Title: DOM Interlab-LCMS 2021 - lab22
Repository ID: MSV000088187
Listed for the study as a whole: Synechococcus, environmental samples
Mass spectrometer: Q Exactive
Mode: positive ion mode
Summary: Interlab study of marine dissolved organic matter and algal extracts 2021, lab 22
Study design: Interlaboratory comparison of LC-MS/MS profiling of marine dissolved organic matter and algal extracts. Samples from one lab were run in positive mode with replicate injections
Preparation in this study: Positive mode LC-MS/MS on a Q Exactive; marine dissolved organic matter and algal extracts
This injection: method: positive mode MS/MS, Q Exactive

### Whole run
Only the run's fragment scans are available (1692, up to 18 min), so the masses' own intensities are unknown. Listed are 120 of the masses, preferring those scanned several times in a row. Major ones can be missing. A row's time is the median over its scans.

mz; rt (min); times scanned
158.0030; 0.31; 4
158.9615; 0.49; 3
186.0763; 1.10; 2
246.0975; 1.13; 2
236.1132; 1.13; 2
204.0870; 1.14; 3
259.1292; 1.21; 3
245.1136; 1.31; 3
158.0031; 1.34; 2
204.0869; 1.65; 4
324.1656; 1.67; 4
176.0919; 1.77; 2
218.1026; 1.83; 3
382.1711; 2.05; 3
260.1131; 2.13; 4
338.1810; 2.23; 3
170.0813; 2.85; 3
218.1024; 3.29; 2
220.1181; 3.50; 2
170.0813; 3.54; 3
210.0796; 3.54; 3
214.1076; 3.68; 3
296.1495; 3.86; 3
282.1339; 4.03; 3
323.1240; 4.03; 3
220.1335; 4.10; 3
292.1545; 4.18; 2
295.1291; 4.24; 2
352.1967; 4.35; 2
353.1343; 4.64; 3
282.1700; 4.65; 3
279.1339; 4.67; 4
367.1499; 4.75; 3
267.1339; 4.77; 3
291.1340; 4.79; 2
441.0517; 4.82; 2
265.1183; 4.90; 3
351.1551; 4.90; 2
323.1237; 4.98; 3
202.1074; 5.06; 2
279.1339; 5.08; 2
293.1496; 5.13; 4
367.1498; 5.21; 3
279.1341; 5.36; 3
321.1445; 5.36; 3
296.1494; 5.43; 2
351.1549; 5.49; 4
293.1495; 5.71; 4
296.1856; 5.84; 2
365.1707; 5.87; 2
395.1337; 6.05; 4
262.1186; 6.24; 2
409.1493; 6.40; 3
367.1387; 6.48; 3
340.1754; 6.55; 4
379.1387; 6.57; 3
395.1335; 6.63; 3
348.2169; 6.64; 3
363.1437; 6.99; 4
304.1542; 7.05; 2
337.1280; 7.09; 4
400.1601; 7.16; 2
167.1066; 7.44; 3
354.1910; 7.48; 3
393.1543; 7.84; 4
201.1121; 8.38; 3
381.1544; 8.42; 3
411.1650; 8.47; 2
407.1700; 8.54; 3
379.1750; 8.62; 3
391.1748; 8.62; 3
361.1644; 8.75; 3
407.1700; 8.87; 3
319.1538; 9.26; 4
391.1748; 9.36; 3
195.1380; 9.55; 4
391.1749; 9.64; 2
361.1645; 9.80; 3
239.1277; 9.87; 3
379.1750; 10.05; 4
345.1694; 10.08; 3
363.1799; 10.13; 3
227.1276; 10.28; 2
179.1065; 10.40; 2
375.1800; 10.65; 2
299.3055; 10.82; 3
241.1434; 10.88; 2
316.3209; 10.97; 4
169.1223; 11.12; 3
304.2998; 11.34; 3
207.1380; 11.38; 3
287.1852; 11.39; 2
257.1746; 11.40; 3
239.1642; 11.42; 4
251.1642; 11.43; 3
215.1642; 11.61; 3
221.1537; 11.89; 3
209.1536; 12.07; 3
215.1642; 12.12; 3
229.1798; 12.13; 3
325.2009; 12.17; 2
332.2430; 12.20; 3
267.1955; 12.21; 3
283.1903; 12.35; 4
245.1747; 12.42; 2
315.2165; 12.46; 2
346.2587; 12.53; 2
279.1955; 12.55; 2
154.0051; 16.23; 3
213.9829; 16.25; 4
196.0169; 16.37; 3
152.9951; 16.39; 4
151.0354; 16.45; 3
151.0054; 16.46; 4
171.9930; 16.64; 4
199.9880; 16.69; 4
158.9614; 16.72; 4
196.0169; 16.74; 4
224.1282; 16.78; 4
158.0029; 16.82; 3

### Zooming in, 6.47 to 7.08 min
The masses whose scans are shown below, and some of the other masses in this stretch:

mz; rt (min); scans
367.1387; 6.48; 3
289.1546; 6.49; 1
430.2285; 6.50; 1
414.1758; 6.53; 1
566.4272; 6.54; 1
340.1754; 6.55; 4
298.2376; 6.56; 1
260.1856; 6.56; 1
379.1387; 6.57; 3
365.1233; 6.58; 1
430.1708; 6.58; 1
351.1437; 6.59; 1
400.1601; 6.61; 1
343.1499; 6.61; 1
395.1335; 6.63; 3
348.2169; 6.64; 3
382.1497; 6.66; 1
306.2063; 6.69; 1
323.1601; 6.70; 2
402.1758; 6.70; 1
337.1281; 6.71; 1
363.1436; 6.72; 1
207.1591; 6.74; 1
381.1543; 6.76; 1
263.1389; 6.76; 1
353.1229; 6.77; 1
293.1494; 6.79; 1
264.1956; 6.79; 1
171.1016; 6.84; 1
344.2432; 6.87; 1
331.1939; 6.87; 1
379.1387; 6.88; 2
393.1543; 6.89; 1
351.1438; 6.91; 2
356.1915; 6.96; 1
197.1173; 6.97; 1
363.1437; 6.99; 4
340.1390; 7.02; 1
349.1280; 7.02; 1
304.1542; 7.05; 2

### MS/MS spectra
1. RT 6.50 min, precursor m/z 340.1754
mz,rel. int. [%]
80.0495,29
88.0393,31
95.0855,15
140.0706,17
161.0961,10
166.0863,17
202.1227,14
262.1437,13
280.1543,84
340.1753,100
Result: Ion C17H26NO6+, likely [M+H]+ of C17H25NO6; structure open. (p = 0.89).
Fragment ions:
80.0495: C5H6N+
88.0393: C3H6NO2+
95.0855: C7H11+
140.0706: C7H10NO2+
161.0961: C11H13O+
166.0863: C9H12NO2+
202.1227: C13H16NO+
262.1437: C15H20NO3+
280.1543: C15H22NO4+
340.1753: C17H26NO6+ precursor

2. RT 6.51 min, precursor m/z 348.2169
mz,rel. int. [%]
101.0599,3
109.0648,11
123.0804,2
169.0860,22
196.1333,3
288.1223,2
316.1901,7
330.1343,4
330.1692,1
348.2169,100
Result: Ion formula probably C20H30NO4+. (p = 0.75).
Fragment ions:
101.0599: C5H9O2+
109.0648: C7H9O+
123.0804: C8H11O+
169.0860: C9H13O3+
196.1333: C11H18NO2+
316.1901: C19H26NO3+
348.2169: C20H30NO4+ precursor

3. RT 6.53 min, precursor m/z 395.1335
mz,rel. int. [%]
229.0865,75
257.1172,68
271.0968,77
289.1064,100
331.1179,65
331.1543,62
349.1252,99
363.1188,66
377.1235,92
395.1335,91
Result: Ion C19H23O9+, likely [M+H]+ of C19H22O9; structure open. (p = 0.91).
Ranked candidates for C19H22O9 [M+H]+:
0.08 Podolactone B, CC(O)(CO)C1OC(=O)C=C2C3(C)C4OC4C(O)C4(C)C(=O)OC(C43)C3OC231
0.05 CC1=CC(=O)C(O)C2(C)C1CC1OC(=O)C(O)C34OC3C(O)C3(O)OCC14C32
0.87 none of these
Fragment ions:
229.0865: C14H13O3+
257.1172: C16H17O3+
271.0968: C16H15O4+
289.1064: C16H17O5+
331.1179: C18H19O6+
377.1235: C19H21O8+
395.1335: C19H23O9+ precursor

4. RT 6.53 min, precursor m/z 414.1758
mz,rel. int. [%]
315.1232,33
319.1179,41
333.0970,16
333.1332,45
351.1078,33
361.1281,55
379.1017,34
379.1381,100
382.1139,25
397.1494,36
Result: The ion is C19H28NO9+. (p = 0.99).
Fragment ions:
315.1232: C18H19O5+
319.1179: C17H19O6+
333.0970: C17H17O7+
333.1332: C18H21O6+
351.1078: C17H19O8+
361.1281: C19H21O7+
379.1381: C19H23O8+
397.1494: C19H25O9+

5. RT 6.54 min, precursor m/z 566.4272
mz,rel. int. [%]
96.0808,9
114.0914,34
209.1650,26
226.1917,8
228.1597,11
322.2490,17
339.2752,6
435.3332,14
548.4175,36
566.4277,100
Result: Tentatively O=C1CCCCCNC(=O)CCCCCNC(=O)CCCCCNC(=O)CCCCCNC(=O)CCCCCN1 (C30H55N5O5, [M+H]+). (p = 0.58).
Ranked candidates for C30H55N5O5 [M+H]+:
0.58 O=C1CCCCCNC(=O)CCCCCNC(=O)CCCCCNC(=O)CCCCCNC(=O)CCCCCN1
0.42 none of these
Fragment ions:
96.0808: C6H10N+
114.0914: C6H12NO+
209.1650: C12H21N2O+
226.1917: C12H24N3O+
228.1597: C12H22NO3+
322.2490: C18H32N3O2+
339.2752: C18H35N4O2+
435.3332: C24H43N4O3+
548.4175: C30H54N5O4+
566.4277: C30H56N5O5+ precursor

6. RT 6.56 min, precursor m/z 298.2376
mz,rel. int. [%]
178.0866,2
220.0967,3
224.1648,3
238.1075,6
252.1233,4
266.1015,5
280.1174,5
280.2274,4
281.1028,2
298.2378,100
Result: Ion formula probably C17H32NO3+.

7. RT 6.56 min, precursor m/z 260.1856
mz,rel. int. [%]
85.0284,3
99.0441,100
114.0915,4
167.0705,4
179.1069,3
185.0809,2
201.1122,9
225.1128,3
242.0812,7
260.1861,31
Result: The ion is C13H26NO4+. (p = 1.00).
Ranked candidates for C13H26NO4 [M]+:
0.08 [4-carboxy-3-(3-methylbutanoyloxy)butyl]-trimethylazanium, CC(C)CC(=O)OC(CC[N+](C)(C)C)CC(=O)O
0.05 (4-carboxy-3-pentanoyloxybutyl)-trimethylazanium, CCCCC(=O)OC(CC[N+](C)(C)C)CC(=O)O
0.87 none of these
Fragment ions:
99.0441: C5H7O2+
201.1122: C10H17O4+
260.1861: C13H26NO4+ precursor

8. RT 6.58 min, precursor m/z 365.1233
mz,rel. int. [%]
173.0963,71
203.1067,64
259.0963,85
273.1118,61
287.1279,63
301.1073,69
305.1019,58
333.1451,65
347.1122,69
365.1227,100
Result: The ion is C18H21O8+. (p = 0.98).
Fragment ions:
173.0963: C12H13O+
203.1067: C13H15O2+
259.0963: C15H15O4+
273.1118: C16H17O4+
287.1279: C17H19O4+
301.1073: C17H17O5+
305.1019: C16H17O6+
347.1122: C18H19O7+
365.1227: C18H21O8+ precursor

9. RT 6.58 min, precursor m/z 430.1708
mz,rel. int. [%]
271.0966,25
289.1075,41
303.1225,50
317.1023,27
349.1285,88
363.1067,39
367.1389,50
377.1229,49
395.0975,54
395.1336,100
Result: Ion C19H28NO10+, likely [M+NH4]+ of C19H24O10; structure open. (p = 0.95).
Fragment ions:
271.0966: C16H15O4+
289.1075: C16H17O5+
303.1225: C17H19O5+
317.1023: C17H17O6+
349.1285: C18H21O7+
363.1067: C18H19O8+
367.1389: C18H23O8+
377.1229: C19H21O8+
395.1336: C19H23O9+

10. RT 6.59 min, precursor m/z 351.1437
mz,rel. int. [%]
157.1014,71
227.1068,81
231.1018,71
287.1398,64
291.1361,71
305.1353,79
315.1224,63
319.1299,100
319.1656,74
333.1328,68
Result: Ion formula probably C18H23O7+. (p = 0.81).
Fragment ions:
157.1014: C12H13+
227.1068: C15H15O2+
231.1018: C14H15O3+
315.1224: C18H19O5+
333.1328: C18H21O6+

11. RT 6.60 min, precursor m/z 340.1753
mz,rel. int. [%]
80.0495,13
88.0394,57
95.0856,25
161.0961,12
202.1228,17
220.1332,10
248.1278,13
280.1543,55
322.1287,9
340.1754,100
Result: Ion C17H26NO6+, likely [M+H]+ of C17H25NO6; structure open. (p = 0.81).
Fragment ions:
80.0495: C5H6N+
88.0394: C3H6NO2+
95.0856: C7H11+
161.0961: C11H13O+
202.1228: C13H16NO+
220.1332: C13H18NO2+
248.1278: C14H18NO3+
280.1543: C15H22NO4+
340.1754: C17H26NO6+ precursor

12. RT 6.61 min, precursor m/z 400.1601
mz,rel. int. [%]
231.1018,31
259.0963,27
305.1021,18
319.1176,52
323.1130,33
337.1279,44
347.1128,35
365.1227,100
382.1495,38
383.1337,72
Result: The ion is C18H26NO9+. (p = 0.99).
Fragment ions:
231.1018: C14H15O3+
259.0963: C15H15O4+
305.1021: C16H17O6+
319.1176: C17H19O6+
323.1130: C16H19O7+
337.1279: C17H21O7+
347.1128: C18H19O7+
365.1227: C18H21O8+
382.1495: C18H24NO8+
383.1337: C18H23O9+

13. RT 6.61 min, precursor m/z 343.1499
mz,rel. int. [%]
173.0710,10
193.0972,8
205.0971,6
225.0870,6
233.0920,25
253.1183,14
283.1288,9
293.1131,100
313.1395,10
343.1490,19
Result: Ion C15H23N2O7+, likely [M+H]+ of C15H22N2O7; structure open. (p = 0.98). Class: Carboxylic acids and derivatives.
Fragment ions:
173.0710: C10H9N2O+
193.0972: C10H13N2O2+
205.0971: C11H13N2O2+
225.0870: C10H13N2O4+
233.0920: C12H13N2O3+
253.1183: C12H17N2O4+
283.1288: C13H19N2O5+
293.1131: C14H17N2O5+
313.1395: C14H21N2O6+
343.1490: C15H23N2O7+ precursor

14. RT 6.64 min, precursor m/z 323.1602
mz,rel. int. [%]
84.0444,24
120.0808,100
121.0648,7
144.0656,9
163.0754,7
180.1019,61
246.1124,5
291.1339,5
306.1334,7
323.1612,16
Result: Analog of 3-hydroxypentanoyl phenylalanine (CCC(O)CC(=O)NC(Cc1ccccc1)C(=O)O); mass difference +57.0215, +C2H3NO. Formula C16H22N2O5, [M+H]+. The formula is firmer than the structure.
Fragment ions:
120.0808: C8H10N+
121.0648: C8H9O+
144.0656: C6H10NO3+
163.0754: C10H11O2+
180.1019: C10H14NO2+
291.1339: C15H19N2O4+
323.1612: C16H23N2O5+ precursor

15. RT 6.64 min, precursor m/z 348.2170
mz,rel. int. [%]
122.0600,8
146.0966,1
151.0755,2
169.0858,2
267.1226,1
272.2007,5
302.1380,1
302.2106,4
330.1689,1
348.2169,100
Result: The ion is C20H30NO4+. (p = 0.98).
Fragment ions:
122.0600: C7H8NO+
146.0966: C10H12N+
151.0755: C9H11O2+
169.0858: C9H13O3+
272.2007: C18H26NO+
302.2106: C19H28NO2+
348.2169: C20H30NO4+ precursor

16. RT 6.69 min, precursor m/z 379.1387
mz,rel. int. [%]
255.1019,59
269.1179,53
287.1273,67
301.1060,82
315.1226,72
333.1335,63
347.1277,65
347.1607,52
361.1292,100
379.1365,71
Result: The ion is C19H23O8+. (p = 1.00).
Fragment ions:
255.1019: C16H15O3+
269.1179: C17H17O3+
287.1273: C17H19O4+
315.1226: C18H19O5+
333.1335: C18H21O6+
361.1292: C19H21O7+
379.1365: C19H23O8+ precursor

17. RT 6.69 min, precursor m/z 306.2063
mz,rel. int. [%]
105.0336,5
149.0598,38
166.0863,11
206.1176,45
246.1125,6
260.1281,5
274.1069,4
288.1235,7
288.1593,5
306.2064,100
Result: Ion C18H28NO3+, likely [M+H]+ of C18H27NO3; structure open. (p = 0.93).
Ranked candidates for C18H27NO3 [M+H]+:
0.13 CC1(C)CC(O)CC(C)(C)N1CCOC(=O)c1ccccc1 (in silico)
0.87 none of these
Fragment ions:
105.0336: C7H5O+
149.0598: C9H9O2+
166.0863: C9H12NO2+
206.1176: C12H16NO2+
306.2064: C18H28NO3+ precursor

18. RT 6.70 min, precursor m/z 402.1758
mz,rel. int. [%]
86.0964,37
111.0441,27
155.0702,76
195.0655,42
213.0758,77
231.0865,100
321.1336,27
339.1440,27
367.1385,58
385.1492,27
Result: The ion is C18H28NO9+. (p = 1.00).
Fragment ions:
111.0441: C6H7O2+
155.0702: C8H11O3+
195.0655: C10H11O4+
213.0758: C10H13O5+
231.0865: C10H15O6+
321.1336: C17H21O6+
339.1440: C17H23O7+
367.1385: C18H23O8+
385.1492: C18H25O9+

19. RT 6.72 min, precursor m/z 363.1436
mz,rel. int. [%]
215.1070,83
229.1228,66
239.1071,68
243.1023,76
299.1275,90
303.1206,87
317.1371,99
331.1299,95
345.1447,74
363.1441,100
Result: Ion C19H23O7+, likely [M+H]+ of C19H22O7; structure open. (p = 0.95).
Ranked candidates for C19H22O7 [M+H]+:
0.42 Nagilactone C, CC(C)c1oc(=O)cc2c1C(O)C1OC(=O)C3(C)C(O)C4OC4C2(C)C13
0.07 CC1C(=O)OC2CC34C5OC(=O)C3(OC3OC(=O)C(C)C34C(C)C5C)C21
0.06 CC(CO)C1OC(=O)C=C2C3(C)CC4OC4C4(C)C(=O)OC(C34)C3OC213
0.45 none of these
Fragment ions:
215.1070: C14H15O2+
229.1228: C15H17O2+
239.1071: C16H15O2+
243.1023: C15H15O3+
299.1275: C18H19O4+
363.1441: C19H23O7+ precursor

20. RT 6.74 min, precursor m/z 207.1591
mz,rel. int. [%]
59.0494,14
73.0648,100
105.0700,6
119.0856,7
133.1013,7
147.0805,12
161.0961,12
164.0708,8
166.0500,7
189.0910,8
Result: Ion C10H23O4+, likely [M+H]+ of C10H22O4; structure open. (p = 0.97). Class: Organooxygen compounds.
Fragment ions:
59.0494: C3H7O+
73.0648: C4H9O+
105.0700: C8H9+
119.0856: C9H11+

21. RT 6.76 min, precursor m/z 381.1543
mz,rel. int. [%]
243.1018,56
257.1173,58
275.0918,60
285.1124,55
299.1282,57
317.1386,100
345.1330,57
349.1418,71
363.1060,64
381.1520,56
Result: Ion C19H25O8+, likely [M+H]+ of C19H24O8; structure open. (p = 0.92).
Fragment ions:
243.1018: C15H15O3+
257.1173: C16H17O3+
275.0918: C15H15O5+
285.1124: C17H17O4+
299.1282: C18H19O4+
317.1386: C18H21O5+
345.1330: C19H21O6+
381.1520: C19H25O8+ precursor

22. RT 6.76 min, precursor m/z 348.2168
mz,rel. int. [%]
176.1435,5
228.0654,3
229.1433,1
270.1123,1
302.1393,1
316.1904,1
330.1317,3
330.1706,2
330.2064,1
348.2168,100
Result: Ion C20H30NO4+, likely [M+H]+ of C20H29NO4; structure open. (p = 0.78).
Fragment ions:
176.1435: C12H18N+
229.1433: C12H21O4+
316.1904: C19H26NO3+
330.2064: C20H28NO3+
348.2168: C20H30NO4+ precursor

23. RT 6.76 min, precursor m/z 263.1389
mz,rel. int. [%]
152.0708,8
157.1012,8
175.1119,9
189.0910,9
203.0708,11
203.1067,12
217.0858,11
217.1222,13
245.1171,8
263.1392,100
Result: The ion is C14H19N2O3+. (p = 0.91).
Fragment ions:
152.0708: C8H10NO2+
157.1012: C12H13+
175.1119: C12H15O+
189.0910: C12H13O2+
203.0708: C12H11O3+
203.1067: C13H15O2+
217.0858: C13H13O3+
263.1392: C14H19N2O3+ precursor

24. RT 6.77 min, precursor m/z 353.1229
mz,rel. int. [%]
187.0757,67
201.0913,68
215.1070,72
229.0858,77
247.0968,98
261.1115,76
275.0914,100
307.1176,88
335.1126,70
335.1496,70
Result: The ion is C17H21O8+. (p = 0.99).
Fragment ions:
187.0757: C12H11O2+
201.0913: C13H13O2+
215.1070: C14H15O2+
229.0858: C14H13O3+
247.0968: C14H15O4+
261.1115: C15H17O4+
275.0914: C15H15O5+
307.1176: C16H19O6+
335.1126: C17H19O7+

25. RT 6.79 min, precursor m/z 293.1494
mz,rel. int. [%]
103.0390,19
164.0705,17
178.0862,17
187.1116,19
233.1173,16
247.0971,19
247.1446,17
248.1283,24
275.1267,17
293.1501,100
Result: Ion C15H21N2O4+, likely [M+H]+ of C15H20N2O4; structure open. (p = 0.79).
Fragment ions:
103.0390: C4H7O3+
164.0705: C9H10NO2+
178.0862: C10H12NO2+
187.1116: C13H15O+
233.1173: C14H17O3+
247.0971: C14H15O4+
247.1446: C14H19N2O2+
248.1283: C14H18NO3+
293.1501: C15H21N2O4+ precursor

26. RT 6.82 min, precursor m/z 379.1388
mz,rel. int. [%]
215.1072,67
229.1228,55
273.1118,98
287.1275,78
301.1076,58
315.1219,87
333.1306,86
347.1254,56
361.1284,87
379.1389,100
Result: Ion C19H23O8+, likely [M+H]+ of C19H22O8; structure open. (p = 0.84).
Fragment ions:
215.1072: C14H15O2+
229.1228: C15H17O2+
273.1118: C16H17O4+
287.1275: C17H19O4+
301.1076: C17H17O5+
315.1219: C18H19O5+
361.1284: C19H21O7+
379.1389: C19H23O8+ precursor

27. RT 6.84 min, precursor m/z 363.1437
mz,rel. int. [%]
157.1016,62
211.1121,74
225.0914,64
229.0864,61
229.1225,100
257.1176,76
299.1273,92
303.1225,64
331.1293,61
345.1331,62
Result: The ion is C19H23O7+. (p = 1.00).
Fragment ions:
157.1016: C12H13+
211.1121: C15H15O+
225.0914: C15H13O2+
229.0864: C14H13O3+
229.1225: C15H17O2+
257.1176: C16H17O3+
299.1273: C18H19O4+
303.1225: C17H19O5+
345.1331: C19H21O6+

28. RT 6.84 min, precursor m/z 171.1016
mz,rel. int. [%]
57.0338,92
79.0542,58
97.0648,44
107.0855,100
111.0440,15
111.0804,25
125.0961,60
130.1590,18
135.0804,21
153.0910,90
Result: The ion is C9H15O3+. (p = 1.00).
Fragment ions:
57.0338: C3H5O+
79.0542: C6H7+
97.0648: C6H9O+
107.0855: C8H11+
111.0440: C6H7O2+
111.0804: C7H11O+
125.0961: C8H13O+
135.0804: C9H11O+
153.0910: C9H13O2+

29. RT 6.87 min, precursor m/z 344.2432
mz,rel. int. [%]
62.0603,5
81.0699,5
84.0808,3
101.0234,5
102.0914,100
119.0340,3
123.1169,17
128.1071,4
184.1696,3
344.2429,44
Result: The ion is C18H34NO5+. (p = 0.99).
Fragment ions:
62.0603: C2H8NO+
81.0699: C6H9+
101.0234: C4H5O3+
102.0914: C5H12NO+
123.1169: C9H15+
344.2429: C18H34NO5+ precursor

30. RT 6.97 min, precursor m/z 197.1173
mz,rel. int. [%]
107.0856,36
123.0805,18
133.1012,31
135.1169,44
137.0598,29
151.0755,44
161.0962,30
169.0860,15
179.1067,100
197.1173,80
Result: Tentative: Loliolide (C11H16O3, [M+H]+), CC1(C)CC(O)CC2(C)OC(=O)C=C12, or a close isomer.
Fragment ions:
107.0856: C8H11+
123.0805: C8H11O+
133.1012: C10H13+
135.1169: C10H15+
137.0598: C8H9O2+
151.0755: C9H11O2+
161.0962: C11H13O+
179.1067: C11H15O2+
197.1173: C11H17O3+ precursor

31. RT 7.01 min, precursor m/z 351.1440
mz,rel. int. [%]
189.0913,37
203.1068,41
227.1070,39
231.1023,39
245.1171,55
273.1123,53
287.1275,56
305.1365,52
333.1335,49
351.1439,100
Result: Ion C18H23O7+, likely [M+H]+ of C18H22O7; structure open. (p = 0.93).
Fragment ions:
189.0913: C12H13O2+
203.1068: C13H15O2+
227.1070: C15H15O2+
231.1023: C14H15O3+
245.1171: C15H17O3+
273.1123: C16H17O4+
287.1275: C17H19O4+
333.1335: C18H21O6+
351.1439: C18H23O7+ precursor

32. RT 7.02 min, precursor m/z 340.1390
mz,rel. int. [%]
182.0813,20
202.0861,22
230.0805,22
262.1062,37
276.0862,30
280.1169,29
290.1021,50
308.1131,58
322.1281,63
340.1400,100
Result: Ion C16H22NO7+, likely [M+H]+ of C16H21NO7; structure open. (p = 0.89).
Fragment ions:
182.0813: C9H12NO3+
202.0861: C12H12NO2+
230.0805: C13H12NO3+
276.0862: C14H14NO5+
290.1021: C15H16NO5+
308.1131: C15H18NO6+
322.1281: C16H20NO6+
340.1400: C16H22NO7+ precursor

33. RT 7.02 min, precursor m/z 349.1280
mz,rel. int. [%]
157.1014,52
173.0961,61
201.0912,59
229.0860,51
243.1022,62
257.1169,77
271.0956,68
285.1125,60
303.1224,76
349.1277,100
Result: The ion is C18H21O7+. (p = 1.00).
Fragment ions:
157.1014: C12H13+
173.0961: C12H13O+
201.0912: C13H13O2+
229.0860: C14H13O3+
243.1022: C15H15O3+
257.1169: C16H17O3+
271.0956: C16H15O4+
285.1125: C17H17O4+
303.1224: C17H19O5+
349.1277: C18H21O7+ precursor

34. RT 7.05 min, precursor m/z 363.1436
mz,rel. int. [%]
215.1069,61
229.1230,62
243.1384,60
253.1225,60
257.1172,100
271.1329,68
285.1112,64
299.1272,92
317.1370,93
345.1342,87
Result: Ion C19H23O7+, likely [M+H]+ of C19H22O7; structure open. (p = 0.90).
Ranked candidates for C19H22O7 [M+H]+:
0.12 Nagilactone C, CC(C)c1oc(=O)cc2c1C(O)C1OC(=O)C3(C)C(O)C4OC4C2(C)C13
0.88 none of these
Fragment ions:
215.1069: C14H15O2+
229.1230: C15H17O2+
243.1384: C16H19O2+
253.1225: C17H17O2+
257.1172: C16H17O3+
271.1329: C17H19O3+
285.1112: C17H17O4+
299.1272: C18H19O4+
345.1342: C19H21O6+

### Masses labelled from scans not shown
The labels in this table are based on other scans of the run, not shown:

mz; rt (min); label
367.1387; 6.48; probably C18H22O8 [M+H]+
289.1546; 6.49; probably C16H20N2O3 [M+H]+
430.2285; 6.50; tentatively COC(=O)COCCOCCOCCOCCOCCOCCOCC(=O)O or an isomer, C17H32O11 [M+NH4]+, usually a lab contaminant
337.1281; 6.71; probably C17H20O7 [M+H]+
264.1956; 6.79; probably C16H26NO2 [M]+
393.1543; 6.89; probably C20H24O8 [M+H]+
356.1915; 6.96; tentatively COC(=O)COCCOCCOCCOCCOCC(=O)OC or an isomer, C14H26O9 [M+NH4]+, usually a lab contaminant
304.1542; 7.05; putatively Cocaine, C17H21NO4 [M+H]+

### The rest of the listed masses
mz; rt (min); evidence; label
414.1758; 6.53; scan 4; C19H28NO9+
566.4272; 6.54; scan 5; tentatively O=C1CCCCCNC(=O)CCCCCNC(=O)CCCCCNC(=O)CCCCCNC(=O)CCCCCN1, C30H55N5O5 [M+H]+, usually a lab contaminant
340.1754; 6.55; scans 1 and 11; probably C17H25NO6 [M+H]+
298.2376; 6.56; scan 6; tentatively C17H32NO3+
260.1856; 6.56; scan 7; C13H26NO4+
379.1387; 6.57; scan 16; C19H23O8+
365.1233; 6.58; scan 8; C18H21O8+
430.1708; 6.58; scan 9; probably C19H24O10 [M+NH4]+
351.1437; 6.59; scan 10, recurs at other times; tentatively C18H23O7+ (perhaps background, or a peak's tail)
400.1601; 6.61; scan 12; C18H26NO9+
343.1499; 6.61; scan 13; probably C15H22N2O7 [M+H]+
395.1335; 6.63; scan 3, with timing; probably [M+H-H2O]+ of the molecule that gives 430.1708 (C19H24O10)
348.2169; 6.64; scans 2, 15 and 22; probably C20H29NO4 [M+H]+
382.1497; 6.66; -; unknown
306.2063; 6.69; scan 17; probably C18H27NO3 [M+H]+
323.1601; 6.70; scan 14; probably C16H22N2O5 [M+H]+
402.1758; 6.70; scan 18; C18H28NO9+
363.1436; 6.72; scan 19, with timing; probably [M+H-H2O]+ of the molecule that gives 381.1543 (C19H24O8)
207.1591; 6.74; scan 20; probably C10H22O4 [M+H]+
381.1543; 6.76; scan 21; probably C19H24O8 [M+H]+
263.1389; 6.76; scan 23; C14H19N2O3+
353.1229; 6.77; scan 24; C17H21O8+
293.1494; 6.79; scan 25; probably C15H20N2O4 [M+H]+
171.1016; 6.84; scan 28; C9H15O3+
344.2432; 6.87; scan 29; C18H34NO5+
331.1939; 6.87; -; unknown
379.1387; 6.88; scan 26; probably C19H22O8 [M+H]+
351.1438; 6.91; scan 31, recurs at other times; probably C18H22O7 [M+H]+ (perhaps background, or a peak's tail)
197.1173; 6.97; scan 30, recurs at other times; tentatively Loliolide or an isomer, C11H16O3 [M+H]+ (perhaps background, or a peak's tail)
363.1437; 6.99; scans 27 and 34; probably C19H22O7 [M+H]+
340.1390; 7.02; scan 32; probably C16H21NO7 [M+H]+
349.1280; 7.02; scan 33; C18H21O7+

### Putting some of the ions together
- At 6.58 min, 2 masses probably come from one molecule, C19H24O10: 430.1708 [M+NH4]+ and 395.1335 [M+H-H2O]+.
- At 6.76 min, 2 masses probably come from one molecule, C19H24O8: 381.1543 [M+H]+ and 363.1436 [M+H-H2O]+.